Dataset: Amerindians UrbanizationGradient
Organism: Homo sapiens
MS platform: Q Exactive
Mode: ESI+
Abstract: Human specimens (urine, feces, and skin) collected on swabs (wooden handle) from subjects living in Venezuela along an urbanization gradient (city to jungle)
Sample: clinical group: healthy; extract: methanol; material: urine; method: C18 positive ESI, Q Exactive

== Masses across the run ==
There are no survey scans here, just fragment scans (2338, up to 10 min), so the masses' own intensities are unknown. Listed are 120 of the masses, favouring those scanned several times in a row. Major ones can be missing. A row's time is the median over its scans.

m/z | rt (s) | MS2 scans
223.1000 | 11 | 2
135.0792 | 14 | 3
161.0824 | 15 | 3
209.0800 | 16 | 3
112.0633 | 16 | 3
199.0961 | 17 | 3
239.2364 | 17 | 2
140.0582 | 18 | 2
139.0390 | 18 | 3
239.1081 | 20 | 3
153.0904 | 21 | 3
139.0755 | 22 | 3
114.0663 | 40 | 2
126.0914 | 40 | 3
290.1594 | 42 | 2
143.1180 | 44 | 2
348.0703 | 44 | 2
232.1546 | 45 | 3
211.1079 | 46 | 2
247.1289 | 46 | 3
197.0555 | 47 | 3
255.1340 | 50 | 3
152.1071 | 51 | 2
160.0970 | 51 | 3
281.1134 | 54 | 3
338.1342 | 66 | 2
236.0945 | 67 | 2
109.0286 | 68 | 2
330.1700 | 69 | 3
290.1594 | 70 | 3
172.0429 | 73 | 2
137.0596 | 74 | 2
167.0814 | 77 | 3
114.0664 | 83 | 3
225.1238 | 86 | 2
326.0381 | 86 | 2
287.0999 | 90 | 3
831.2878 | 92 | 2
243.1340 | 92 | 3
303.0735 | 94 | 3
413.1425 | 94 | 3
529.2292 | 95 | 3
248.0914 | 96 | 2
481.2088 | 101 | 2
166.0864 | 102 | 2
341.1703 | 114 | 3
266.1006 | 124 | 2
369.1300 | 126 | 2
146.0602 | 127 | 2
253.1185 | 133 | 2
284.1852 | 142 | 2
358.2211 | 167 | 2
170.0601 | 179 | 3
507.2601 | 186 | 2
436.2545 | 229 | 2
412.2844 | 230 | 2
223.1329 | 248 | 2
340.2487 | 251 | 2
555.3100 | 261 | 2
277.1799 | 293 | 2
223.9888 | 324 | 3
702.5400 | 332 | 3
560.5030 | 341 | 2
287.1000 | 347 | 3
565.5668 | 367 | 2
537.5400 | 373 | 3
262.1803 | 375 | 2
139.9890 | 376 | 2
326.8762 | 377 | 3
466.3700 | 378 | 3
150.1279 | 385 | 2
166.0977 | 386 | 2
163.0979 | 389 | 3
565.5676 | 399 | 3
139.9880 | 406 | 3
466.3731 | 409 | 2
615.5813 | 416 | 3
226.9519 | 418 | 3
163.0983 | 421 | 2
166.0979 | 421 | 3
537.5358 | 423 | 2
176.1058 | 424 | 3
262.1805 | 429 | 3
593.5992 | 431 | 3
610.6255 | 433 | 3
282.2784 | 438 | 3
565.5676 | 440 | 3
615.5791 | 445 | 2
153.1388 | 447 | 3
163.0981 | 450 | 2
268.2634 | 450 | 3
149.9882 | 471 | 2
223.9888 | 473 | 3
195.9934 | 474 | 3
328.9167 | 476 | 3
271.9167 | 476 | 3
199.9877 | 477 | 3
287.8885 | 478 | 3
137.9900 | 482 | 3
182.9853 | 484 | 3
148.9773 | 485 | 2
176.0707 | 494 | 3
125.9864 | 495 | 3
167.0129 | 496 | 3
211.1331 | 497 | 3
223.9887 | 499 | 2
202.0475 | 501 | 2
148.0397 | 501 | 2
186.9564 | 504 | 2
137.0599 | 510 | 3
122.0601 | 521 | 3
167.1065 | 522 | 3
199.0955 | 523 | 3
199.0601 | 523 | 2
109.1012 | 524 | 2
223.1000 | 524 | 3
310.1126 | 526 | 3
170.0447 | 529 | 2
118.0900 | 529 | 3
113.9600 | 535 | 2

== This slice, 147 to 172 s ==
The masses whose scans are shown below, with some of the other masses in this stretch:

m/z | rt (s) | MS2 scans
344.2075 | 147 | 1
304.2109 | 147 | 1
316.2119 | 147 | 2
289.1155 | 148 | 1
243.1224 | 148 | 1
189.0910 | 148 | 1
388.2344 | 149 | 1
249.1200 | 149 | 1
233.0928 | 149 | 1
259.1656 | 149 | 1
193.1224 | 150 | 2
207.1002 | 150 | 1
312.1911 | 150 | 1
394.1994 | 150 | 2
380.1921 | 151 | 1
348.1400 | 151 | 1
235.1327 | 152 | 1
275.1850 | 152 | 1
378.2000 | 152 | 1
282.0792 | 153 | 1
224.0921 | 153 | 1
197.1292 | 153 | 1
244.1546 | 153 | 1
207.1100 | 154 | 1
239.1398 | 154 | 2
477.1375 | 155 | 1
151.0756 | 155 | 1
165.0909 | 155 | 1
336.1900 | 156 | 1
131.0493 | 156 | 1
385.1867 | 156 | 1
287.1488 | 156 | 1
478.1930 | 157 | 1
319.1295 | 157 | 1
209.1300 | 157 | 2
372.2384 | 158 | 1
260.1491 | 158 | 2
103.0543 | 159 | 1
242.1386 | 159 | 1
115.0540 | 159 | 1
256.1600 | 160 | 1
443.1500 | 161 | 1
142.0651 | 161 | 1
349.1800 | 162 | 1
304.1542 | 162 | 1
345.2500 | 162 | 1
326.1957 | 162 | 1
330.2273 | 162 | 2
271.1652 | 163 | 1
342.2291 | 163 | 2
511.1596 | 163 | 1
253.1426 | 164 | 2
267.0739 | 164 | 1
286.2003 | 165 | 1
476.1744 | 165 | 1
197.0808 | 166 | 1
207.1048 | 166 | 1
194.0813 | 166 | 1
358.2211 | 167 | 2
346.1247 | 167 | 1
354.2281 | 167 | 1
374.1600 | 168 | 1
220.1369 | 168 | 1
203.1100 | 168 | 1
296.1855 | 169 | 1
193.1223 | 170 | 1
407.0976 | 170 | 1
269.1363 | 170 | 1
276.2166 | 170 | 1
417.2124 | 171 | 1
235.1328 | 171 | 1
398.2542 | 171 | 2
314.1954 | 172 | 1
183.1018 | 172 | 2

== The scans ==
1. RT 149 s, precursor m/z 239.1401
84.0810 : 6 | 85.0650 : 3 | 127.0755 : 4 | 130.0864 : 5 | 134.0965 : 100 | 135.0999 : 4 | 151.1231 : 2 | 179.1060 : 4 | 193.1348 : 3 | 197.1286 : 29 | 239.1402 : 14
Likely formula C12H18N2O3 ([M+H]+, ion C12H19N2O3+). Confidence 0.99.
Annotated peaks: m/z 84.0810 C5H10N+; m/z 130.0864 C6H12NO2+; m/z 134.0965 C9H12N+; m/z 197.1286 C10H17N2O2+ loss of C2H2O; m/z 239.1402 precursor
Candidates for C12H18N2O3 [M+H]+, with the chance of each: CC(=O)NC(CCCCn1cccc1)C(=O)O (in silico): 13%; CC(=O)c1cccn1CCCCC(N)C(=O)O (in silico): 6%; not listed: 81%

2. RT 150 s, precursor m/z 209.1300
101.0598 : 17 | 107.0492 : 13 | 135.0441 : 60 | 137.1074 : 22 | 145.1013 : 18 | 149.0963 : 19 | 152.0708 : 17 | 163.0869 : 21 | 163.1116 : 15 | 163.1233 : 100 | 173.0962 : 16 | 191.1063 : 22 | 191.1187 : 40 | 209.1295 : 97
Ion formula C11H17N2O2+; adduct and structure open. Confidence 0.99.
Annotated peaks: m/z 101.0598 C5H9O2+; m/z 107.0492 C7H7O+; m/z 135.0441 C8H7O2+ loss of C3H10N2; m/z 137.1074 C8H13N2+ loss of C3H4O2; m/z 149.0963 C10H13O+ loss of CH4N2O; m/z 152.0708 C8H10NO2+ loss of C3H7N; m/z 163.0869 C9H11N2O+ loss of C2H6O; m/z 163.1233 C10H15N2+ loss of CH2O2; m/z 191.1187 C11H15N2O+ loss of H2O; m/z 209.1295 precursor

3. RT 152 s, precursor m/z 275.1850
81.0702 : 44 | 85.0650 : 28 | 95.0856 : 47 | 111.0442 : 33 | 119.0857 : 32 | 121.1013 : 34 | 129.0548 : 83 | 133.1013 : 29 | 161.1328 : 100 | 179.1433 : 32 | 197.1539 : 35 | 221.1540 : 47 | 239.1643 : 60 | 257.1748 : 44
Likely formula C14H26O5 ([M+H]+, ion C14H27O5+). Confidence 0.96.
Annotated peaks: m/z 81.0702 C6H9+; m/z 85.0650 C5H9O+; m/z 95.0856 C7H11+; m/z 111.0442 C6H7O2+; m/z 119.0857 C9H11+; m/z 121.1013 C9H13+; m/z 129.0548 C6H9O3+; m/z 133.1013 C10H13+; m/z 161.1328 C12H17+; m/z 179.1433 C12H19O+; m/z 197.1539 C12H21O2+ loss of C2H6O3; m/z 221.1540 C14H21O2+ loss of 3 H2O; m/z 239.1643 C14H23O3+ loss of 2 H2O; m/z 257.1748 C14H25O4+ loss of H2O

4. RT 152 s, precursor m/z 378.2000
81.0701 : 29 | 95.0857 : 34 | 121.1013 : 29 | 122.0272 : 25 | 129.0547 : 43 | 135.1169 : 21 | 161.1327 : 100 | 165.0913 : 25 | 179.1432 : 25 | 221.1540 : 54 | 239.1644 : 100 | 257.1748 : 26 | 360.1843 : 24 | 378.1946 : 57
Small ions: 161.1327 C12H17+, 135.1169 C10H15+, 121.1013 C9H13+, 95.0857 C7H11+, 81.0701 C6H9+.

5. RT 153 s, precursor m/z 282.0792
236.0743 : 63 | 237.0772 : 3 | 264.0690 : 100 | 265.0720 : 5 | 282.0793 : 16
Ion formula probably C13H16NO4S+. Confidence 0.73.
Annotated peaks: m/z 236.0743 C12H14NO2S+ loss of CH2O2; m/z 264.0690 C13H14NO3S+ loss of H2O; m/z 282.0793 precursor

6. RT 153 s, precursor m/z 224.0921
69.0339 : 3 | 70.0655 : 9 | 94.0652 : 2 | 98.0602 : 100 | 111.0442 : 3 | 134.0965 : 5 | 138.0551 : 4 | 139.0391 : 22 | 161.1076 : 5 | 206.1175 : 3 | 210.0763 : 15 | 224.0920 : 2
Likely formula C11H13NO4 ([M+H]+, ion C11H14NO4+). Confidence 0.96.
Annotated peaks: m/z 70.0655 C4H8N+; m/z 98.0602 C5H8NO+; m/z 134.0965 C9H12N+ loss of C2H2O4; m/z 138.0551 C7H8NO2+ loss of C4H6O2; m/z 139.0391 C7H7O3+ loss of C4H7NO; m/z 210.0763 C10H12NO4+ loss of CH2; m/z 224.0920 precursor
Candidates for C11H13NO4 [M+H]+, with the chance of each: COC(=O)c1ccc(CN2CCCC2=O)o1 (in silico): 19%; not listed: 81%

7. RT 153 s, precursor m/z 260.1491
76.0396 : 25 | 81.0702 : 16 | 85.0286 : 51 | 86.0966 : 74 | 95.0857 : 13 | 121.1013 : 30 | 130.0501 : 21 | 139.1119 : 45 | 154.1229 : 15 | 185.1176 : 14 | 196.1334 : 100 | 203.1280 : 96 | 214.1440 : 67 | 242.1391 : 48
[M+H]+ of CAR 5:1;O, C12H21NO5 (rule-based lipid annotation).
Annotated peaks: m/z 76.0396 C2H6NO2+; m/z 81.0702 C6H9+; m/z 85.0286 C4H5O2+; m/z 86.0966 C5H12N+; m/z 95.0857 C7H11+; m/z 121.1013 C9H13+; m/z 130.0501 C5H8NO3+; m/z 139.1119 C9H15O+; m/z 154.1229 C9H16NO+; m/z 185.1176 C10H17O3+ loss of C2H5NO2; m/z 196.1334 C11H18NO2+ loss of CH2O2 + H2O; m/z 203.1280 C10H19O4+ loss of C2H3NO; m/z 214.1440 C11H20NO3+ loss of CH2O2; m/z 242.1391 C12H20NO4+ loss of H2O

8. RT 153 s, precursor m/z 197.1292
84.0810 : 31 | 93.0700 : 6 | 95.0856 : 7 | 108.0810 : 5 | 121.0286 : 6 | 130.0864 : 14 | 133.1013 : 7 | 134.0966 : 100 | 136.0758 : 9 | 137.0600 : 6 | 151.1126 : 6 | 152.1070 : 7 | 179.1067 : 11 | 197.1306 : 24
Likely formula C10H16N2O2 ([M+H]+, ion C10H17N2O2+). Confidence 0.88.
Annotated peaks: m/z 84.0810 C5H10N+; m/z 93.0700 C7H9+; m/z 95.0856 C7H11+; m/z 108.0810 C7H10N+ loss of C3H7NO2; m/z 130.0864 C6H12NO2+ loss of C4H5N; m/z 134.0966 C9H12N+ loss of CH5NO2; m/z 136.0758 C8H10NO+ loss of C2H7NO; m/z 137.0600 C8H9O2+ loss of C2H8N2; m/z 152.1070 C9H14NO+ loss of CH3NO; m/z 197.1306 precursor
Candidates for C10H16N2O2 [M+H]+, with the chance of each: alpha-Amino-1H-pyrrole-1-hexanoic acid, NC(CCCCn1cccc1)C(=O)O: 34%; Amyclenomycin, NC1C=CC(CCC(N)C(=O)O)C=C1: 3%; not listed: 63%

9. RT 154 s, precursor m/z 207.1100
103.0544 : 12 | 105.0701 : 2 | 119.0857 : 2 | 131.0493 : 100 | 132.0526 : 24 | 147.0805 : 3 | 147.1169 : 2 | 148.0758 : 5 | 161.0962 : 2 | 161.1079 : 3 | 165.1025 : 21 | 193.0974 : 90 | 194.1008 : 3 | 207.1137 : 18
Ion formula probably C9H16N2NaO2+. Another ion of the same compound would help confirm this. Some main peaks are unassigned, so the spectrum may be mixed.

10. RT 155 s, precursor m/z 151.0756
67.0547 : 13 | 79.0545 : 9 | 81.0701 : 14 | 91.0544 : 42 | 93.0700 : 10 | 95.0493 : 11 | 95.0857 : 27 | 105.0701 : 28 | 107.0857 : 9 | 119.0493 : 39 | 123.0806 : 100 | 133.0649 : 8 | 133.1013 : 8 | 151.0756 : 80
Ion formula C9H11O2+; adduct and structure open. Confidence 1.00.
Annotated peaks: m/z 67.0547 C5H7+ loss of C4H4O2; m/z 79.0545 C6H7+ loss of C3H4O2; m/z 81.0701 C6H9+ loss of C3H2O2; m/z 91.0544 C7H7+ loss of C2H4O2; m/z 93.0700 C7H9+ loss of C2H2O2; m/z 95.0493 C6H7O+ loss of C3H4O; m/z 95.0857 C7H11+ loss of C2O2; m/z 105.0701 C8H9+ loss of CH2O2; m/z 107.0857 C8H11+ loss of CO2; m/z 119.0493 C8H7O+ loss of CH4O; m/z 123.0806 C8H11O+ loss of CO; m/z 133.0649 C9H9O+ loss of H2O; m/z 151.0756 precursor

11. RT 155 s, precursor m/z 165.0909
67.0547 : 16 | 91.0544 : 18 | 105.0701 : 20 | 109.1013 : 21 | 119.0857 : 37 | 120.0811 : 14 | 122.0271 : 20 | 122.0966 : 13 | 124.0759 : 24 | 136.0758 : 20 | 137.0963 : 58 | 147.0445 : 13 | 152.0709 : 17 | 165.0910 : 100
Precursor loses CO to 137.0963, CH2O2 to 119.0857, C2H4O2 to 105.0701. Small ions: 120.0811 C8H10N+, 119.0857 C9H11+, 109.1013 C8H13+, 105.0701 C8H9+, 91.0544 C7H7+, 67.0547 C5H7+. Commonly read as 120.0811 (phenylalanine immonium), 91.0544 (benzyl or tropylium), though other structures fit.

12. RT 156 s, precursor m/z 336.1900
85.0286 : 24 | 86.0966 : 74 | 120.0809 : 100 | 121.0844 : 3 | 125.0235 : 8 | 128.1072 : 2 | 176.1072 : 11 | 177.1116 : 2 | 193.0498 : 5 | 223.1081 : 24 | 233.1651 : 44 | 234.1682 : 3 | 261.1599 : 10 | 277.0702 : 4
Likely formula C17H25N3O4 ([M+H]+, ion C17H26N3O4+). Confidence 0.99.
Annotated peaks: m/z 85.0286 C4H5O2+; m/z 86.0966 C5H12N+; m/z 120.0809 C8H10N+; m/z 125.0235 C6H5O3+; m/z 176.1072 C11H14NO+; m/z 193.0498 C10H9O4+; m/z 223.1081 C11H15N2O3+; m/z 233.1651 C14H21N2O+; m/z 261.1599 C15H21N2O2+ loss of C2H5NO2
Candidates for C17H25N3O4 [M+H]+, with the chance of each: Ile-Phe-Gly, CCC(C)C(N)C(=O)NC(Cc1ccccc1)C(=O)NCC(=O)O: 48%; not listed: 52%

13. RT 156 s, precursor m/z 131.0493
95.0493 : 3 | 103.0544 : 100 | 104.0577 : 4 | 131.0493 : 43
Ion formula C9H7O+; adduct and structure open. Confidence 1.00.
Annotated peaks: m/z 103.0544 C8H7+ loss of CO; m/z 131.0493 precursor

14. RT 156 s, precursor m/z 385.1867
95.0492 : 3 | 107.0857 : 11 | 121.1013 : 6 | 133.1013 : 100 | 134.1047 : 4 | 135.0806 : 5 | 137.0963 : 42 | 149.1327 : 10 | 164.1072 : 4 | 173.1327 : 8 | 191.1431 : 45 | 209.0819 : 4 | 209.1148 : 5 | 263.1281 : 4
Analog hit: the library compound | CC(=O)CCC1=C(C)C(OC2OC(CO)C(O)C(O)C2O)C(O)CC1(C)C | [M+H-H2O]+ | delta +13.9793 | +O -H2. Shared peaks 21, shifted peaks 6. Ion formula C19H29O8+. Treat the relationship as a lead only.
Annotated peaks: m/z 95.0492 C6H7O+; m/z 107.0857 C8H11+; m/z 121.1013 C9H13+; m/z 133.1013 C10H13+; m/z 135.0806 C9H11O+; m/z 137.0963 C9H13O+; m/z 149.1327 C11H17+; m/z 173.1327 C13H17+; m/z 191.1431 C13H19O+

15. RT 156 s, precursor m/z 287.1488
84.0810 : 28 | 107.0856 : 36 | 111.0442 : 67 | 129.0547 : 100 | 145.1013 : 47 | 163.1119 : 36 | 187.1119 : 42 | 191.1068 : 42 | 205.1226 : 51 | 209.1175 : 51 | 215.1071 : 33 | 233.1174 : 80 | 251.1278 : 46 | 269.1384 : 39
Formula C14H22O6 ([M+H]+), rings plus double bonds: 4. No structure assigned.
Annotated peaks: m/z 107.0856 C8H11+; m/z 111.0442 C6H7O2+; m/z 129.0547 C6H9O3+; m/z 145.1013 C11H13+; m/z 163.1119 C11H15O+; m/z 187.1119 C13H15O+; m/z 191.1068 C12H15O2+; m/z 205.1226 C13H17O2+; m/z 209.1175 C12H17O3+ loss of C2H6O3; m/z 215.1071 C14H15O2+; m/z 233.1174 C14H17O3+ loss of 3 H2O; m/z 251.1278 C14H19O4+ loss of 2 H2O; m/z 269.1384 C14H21O5+ loss of H2O

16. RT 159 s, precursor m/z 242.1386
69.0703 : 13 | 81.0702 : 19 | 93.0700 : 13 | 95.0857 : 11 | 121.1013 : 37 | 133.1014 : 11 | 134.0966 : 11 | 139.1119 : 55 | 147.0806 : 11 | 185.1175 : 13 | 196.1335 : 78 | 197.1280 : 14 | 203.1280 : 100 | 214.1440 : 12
Comes out with scan 7, and the two masses fit one molecule, C12H21NO5, as [M+H]+ there and [M+H-H2O]+ here. So this ion is probably C12H20NO4+.
Annotated peaks: m/z 69.0703 C5H9+; m/z 81.0702 C6H9+; m/z 93.0700 C7H9+; m/z 95.0857 C7H11+; m/z 121.1013 C9H13+; m/z 133.1014 C10H13+; m/z 134.0966 C9H12N+; m/z 139.1119 C9H15O+; m/z 147.0806 C10H11O+; m/z 185.1175 C10H17O3+ loss of C2H3NO; m/z 196.1335 C11H18NO2+ loss of CH2O2; m/z 203.1280 C10H19O4+ loss of C2HN; m/z 214.1440 C11H20NO3+ loss of CO

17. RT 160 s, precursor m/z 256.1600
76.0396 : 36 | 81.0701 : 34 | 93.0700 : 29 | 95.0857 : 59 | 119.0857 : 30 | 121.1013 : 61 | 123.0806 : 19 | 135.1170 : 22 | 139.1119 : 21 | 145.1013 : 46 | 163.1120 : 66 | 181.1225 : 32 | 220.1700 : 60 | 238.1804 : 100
Unassigned.

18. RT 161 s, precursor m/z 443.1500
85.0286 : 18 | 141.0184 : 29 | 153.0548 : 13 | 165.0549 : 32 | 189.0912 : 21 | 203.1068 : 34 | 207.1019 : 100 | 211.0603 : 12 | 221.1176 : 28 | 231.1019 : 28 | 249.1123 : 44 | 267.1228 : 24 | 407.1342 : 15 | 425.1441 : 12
Small ions: 85.0286 C4H5O2+. Tentative formulas, best first: C27H23O6+, score 0.48; C18H28NaO11+, score 0.14.

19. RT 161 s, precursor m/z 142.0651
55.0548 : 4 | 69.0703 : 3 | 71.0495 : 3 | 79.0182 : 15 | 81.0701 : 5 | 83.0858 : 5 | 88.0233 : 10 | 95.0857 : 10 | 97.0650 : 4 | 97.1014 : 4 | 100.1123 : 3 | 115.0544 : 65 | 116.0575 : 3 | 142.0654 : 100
Ion formula C10H8N+; adduct and structure open. Possibly formed in the source. Confidence 0.97.
Annotated peaks: m/z 115.0544 C9H7+ loss of HCN; m/z 142.0654 precursor

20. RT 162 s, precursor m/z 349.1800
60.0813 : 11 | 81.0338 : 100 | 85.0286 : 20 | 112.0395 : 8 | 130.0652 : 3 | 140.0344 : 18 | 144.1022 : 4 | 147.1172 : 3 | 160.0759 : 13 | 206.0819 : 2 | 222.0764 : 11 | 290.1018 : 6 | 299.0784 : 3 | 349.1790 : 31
Small ions: 140.0344 C6H6NO3+, 112.0395 C5H6NO2+, 85.0286 C4H5O2+, 60.0813 C3H10N+. Commonly read as 85.0286 (the acylcarnitine marker), though other structures fit. Tentative formulas, best first: C15H29N2O5S+, score 0.14.

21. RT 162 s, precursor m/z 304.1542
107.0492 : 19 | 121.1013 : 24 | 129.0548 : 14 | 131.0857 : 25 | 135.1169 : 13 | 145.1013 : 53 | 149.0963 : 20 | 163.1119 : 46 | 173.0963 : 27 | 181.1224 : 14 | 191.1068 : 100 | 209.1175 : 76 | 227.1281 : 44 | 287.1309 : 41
Ion formula probably C17H22NO4+. Another ion of the same compound would help confirm this. Confidence 0.52.
Annotated peaks: m/z 107.0492 C7H7O+; m/z 121.1013 C9H13+; m/z 129.0548 C6H9O3+; m/z 131.0857 C10H11+; m/z 135.1169 C10H15+; m/z 145.1013 C11H13+; m/z 149.0963 C10H13O+; m/z 163.1119 C11H15O+; m/z 173.0963 C12H13O+; m/z 181.1224 C11H17O2+; m/z 191.1068 C12H15O2+; m/z 209.1175 C12H17O3+ loss of C5H5NO; m/z 227.1281 C12H19O4+ loss of C5H3N

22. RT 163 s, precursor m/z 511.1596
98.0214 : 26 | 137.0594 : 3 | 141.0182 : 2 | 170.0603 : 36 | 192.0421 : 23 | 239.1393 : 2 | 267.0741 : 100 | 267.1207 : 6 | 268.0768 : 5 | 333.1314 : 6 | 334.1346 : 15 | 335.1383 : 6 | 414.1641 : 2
Ion formula probably C26H24N4NaO6+. Confidence 0.81.
Annotated peaks: m/z 98.0214 C2H5NNaO2+; m/z 170.0603 C11H8NO+; m/z 192.0421 C11H7NNaO+; m/z 334.1346 C23H16N3+

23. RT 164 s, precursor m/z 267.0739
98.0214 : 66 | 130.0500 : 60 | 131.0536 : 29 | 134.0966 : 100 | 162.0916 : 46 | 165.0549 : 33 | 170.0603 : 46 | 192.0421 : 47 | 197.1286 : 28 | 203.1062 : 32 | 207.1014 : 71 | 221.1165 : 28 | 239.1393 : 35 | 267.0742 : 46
Ion formula probably C13H12N2NaO3+.

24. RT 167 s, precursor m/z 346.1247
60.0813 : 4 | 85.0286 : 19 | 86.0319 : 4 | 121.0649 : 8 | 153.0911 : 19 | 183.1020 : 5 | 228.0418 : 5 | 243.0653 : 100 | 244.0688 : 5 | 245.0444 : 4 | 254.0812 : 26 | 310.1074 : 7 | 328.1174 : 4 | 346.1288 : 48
Small ions: 85.0286 C4H5O2+. Commonly read as 85.0286 (the acylcarnitine marker), though other structures fit. Tentative formulas, best first: C11H25NO9P+, score 0.34; C16H21NNaO6+, score 0.13.

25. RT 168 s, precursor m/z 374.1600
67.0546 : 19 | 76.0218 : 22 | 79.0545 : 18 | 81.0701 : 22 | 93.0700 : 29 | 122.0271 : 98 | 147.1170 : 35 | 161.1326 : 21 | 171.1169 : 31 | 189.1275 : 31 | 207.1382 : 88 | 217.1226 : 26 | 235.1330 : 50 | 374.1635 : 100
Small ions: 171.1169 C13H15+, 161.1326 C12H17+, 147.1170 C11H15+, 93.0700 C7H9+, 81.0701 C6H9+, 79.0545 C6H7+, 67.0546 C5H7+.

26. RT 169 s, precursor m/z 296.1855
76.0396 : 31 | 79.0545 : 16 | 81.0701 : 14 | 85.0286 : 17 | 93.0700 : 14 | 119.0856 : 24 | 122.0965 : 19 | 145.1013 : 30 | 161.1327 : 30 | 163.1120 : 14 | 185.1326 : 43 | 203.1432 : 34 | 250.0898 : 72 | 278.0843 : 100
Likely formula C16H25NO4 ([M+H]+, ion C16H26NO4+). Confidence 0.71.
Annotated peaks: m/z 76.0396 C2H6NO2+; m/z 79.0545 C6H7+; m/z 81.0701 C6H9+; m/z 85.0286 C4H5O2+; m/z 93.0700 C7H9+; m/z 119.0856 C9H11+; m/z 122.0965 C8H12N+; m/z 145.1013 C11H13+; m/z 161.1327 C12H17+; m/z 163.1120 C11H15O+; m/z 185.1326 C14H17+; m/z 203.1432 C14H19O+ loss of C2H7NO3

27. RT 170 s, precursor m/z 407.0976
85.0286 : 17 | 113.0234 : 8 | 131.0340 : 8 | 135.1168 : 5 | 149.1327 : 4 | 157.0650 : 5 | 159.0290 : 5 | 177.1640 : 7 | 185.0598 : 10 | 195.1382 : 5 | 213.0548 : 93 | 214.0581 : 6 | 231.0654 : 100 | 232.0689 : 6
Likely formula C19H18O10 ([M+H]+, ion C19H19O10+). Confidence 0.81.
Annotated peaks: m/z 85.0286 C4H5O2+; m/z 113.0234 C5H5O3+; m/z 131.0340 C5H7O4+; m/z 157.0650 C11H9O+; m/z 159.0290 C6H7O5+; m/z 185.0598 C12H9O2+; m/z 213.0548 C13H9O3+; m/z 231.0654 C13H11O4+

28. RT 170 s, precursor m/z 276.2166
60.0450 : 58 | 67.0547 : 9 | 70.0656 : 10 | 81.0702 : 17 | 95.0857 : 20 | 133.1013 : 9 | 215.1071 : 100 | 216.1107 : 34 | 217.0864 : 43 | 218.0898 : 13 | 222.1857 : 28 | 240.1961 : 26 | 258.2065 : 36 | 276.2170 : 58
Likely formula C14H29NO4 ([M+H]+, ion C14H30NO4+). A better scan would help confirm this. Confidence 0.85.
Annotated peaks: m/z 60.0450 C2H6NO+; m/z 67.0547 C5H7+; m/z 70.0656 C4H8N+; m/z 81.0702 C6H9+; m/z 95.0857 C7H11+; m/z 133.1013 C10H13+; m/z 222.1857 C14H24NO+ loss of 3 H2O; m/z 240.1961 C14H26NO2+ loss of 2 H2O; m/z 258.2065 C14H28NO3+ loss of H2O; m/z 276.2170 precursor

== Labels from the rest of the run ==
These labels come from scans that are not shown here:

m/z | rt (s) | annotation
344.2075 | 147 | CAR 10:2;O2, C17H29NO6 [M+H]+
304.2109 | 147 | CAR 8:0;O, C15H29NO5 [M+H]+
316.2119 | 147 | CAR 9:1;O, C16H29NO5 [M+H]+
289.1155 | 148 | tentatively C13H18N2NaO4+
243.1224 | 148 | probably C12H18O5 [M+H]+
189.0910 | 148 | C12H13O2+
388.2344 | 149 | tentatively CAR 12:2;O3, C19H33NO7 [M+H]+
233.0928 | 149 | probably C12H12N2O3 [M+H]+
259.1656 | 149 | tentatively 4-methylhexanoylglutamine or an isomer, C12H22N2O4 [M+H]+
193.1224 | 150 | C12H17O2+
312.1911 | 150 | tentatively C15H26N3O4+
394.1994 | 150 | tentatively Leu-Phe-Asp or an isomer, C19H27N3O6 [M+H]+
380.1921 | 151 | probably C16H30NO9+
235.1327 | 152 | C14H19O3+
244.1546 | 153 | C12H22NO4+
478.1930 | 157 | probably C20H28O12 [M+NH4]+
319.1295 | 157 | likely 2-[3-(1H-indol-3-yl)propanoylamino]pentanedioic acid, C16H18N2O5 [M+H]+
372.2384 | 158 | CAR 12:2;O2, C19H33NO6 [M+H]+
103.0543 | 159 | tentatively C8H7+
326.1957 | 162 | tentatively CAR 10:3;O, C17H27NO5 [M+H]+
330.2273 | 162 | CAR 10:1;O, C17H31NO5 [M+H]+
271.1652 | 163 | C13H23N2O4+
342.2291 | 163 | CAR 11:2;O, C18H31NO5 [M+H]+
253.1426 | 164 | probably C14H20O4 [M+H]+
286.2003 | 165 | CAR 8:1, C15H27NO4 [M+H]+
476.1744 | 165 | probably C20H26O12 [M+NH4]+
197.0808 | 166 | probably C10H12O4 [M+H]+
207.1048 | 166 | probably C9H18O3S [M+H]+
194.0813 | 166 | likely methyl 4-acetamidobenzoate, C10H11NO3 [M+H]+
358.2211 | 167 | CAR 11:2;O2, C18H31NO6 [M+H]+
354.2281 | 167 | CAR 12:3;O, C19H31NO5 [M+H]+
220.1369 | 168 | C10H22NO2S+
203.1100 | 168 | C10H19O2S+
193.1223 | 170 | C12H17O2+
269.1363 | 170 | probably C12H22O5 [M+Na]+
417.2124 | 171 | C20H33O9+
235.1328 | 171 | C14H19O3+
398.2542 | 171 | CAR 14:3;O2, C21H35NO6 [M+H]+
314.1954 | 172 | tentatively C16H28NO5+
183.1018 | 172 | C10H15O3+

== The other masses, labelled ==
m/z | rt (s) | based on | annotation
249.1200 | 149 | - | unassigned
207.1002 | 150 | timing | probably [M+H-2H2O]+ of the molecule that gives 243.1224 (C12H18O5)
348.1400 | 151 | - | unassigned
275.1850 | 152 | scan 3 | probably C14H26O5 [M+H]+
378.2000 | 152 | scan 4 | unassigned
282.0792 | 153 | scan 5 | tentatively C13H16NO4S+
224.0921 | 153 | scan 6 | probably C11H13NO4 [M+H]+
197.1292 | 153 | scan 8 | probably C10H16N2O2 [M+H]+
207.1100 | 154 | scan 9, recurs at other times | tentatively C9H16N2NaO2+ (the spectrum may be mixed) (perhaps background, or a peak's tail)
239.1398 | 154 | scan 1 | probably C12H18N2O3 [M+H]+
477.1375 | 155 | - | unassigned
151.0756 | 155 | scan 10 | C9H11O2+
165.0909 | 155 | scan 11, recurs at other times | unassigned (perhaps background, or a peak's tail)
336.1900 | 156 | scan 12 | probably C17H25N3O4 [M+H]+
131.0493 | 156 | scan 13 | C9H7O+
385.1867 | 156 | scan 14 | C19H29O8+
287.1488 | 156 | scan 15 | probably C14H22O6 [M+H]+
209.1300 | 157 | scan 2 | C11H17N2O2+
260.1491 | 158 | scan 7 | CAR 5:1;O, C12H21NO5 [M+H]+
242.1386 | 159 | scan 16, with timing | probably [M+H-H2O]+ of the molecule that gives 260.1491 (CAR 5:1;O)
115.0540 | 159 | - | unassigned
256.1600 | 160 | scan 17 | unassigned
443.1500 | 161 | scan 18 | unassigned
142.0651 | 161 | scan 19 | probably C10H8N+
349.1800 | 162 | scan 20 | unassigned
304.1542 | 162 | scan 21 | tentatively C17H22NO4+
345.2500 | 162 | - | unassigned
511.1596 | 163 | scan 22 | tentatively C26H24N4NaO6+
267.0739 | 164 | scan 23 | tentatively C13H12N2NaO3+
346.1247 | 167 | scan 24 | unassigned
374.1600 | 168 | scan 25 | unassigned
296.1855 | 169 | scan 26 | probably C16H25NO4 [M+H]+
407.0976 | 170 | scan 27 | probably C19H18O10 [M+H]+
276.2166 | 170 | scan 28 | probably C14H29NO4 [M+H]+

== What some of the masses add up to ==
- At 148 s, 2 masses probably come from one molecule, C12H18O5: 243.1224 [M+H]+ and 207.1002 [M+H-2H2O]+.
- At 158 s, 2 masses probably come from one molecule, CAR 5:1;O (C12H21NO5): 260.1491 [M+H]+ and 242.1386 [M+H-H2O]+.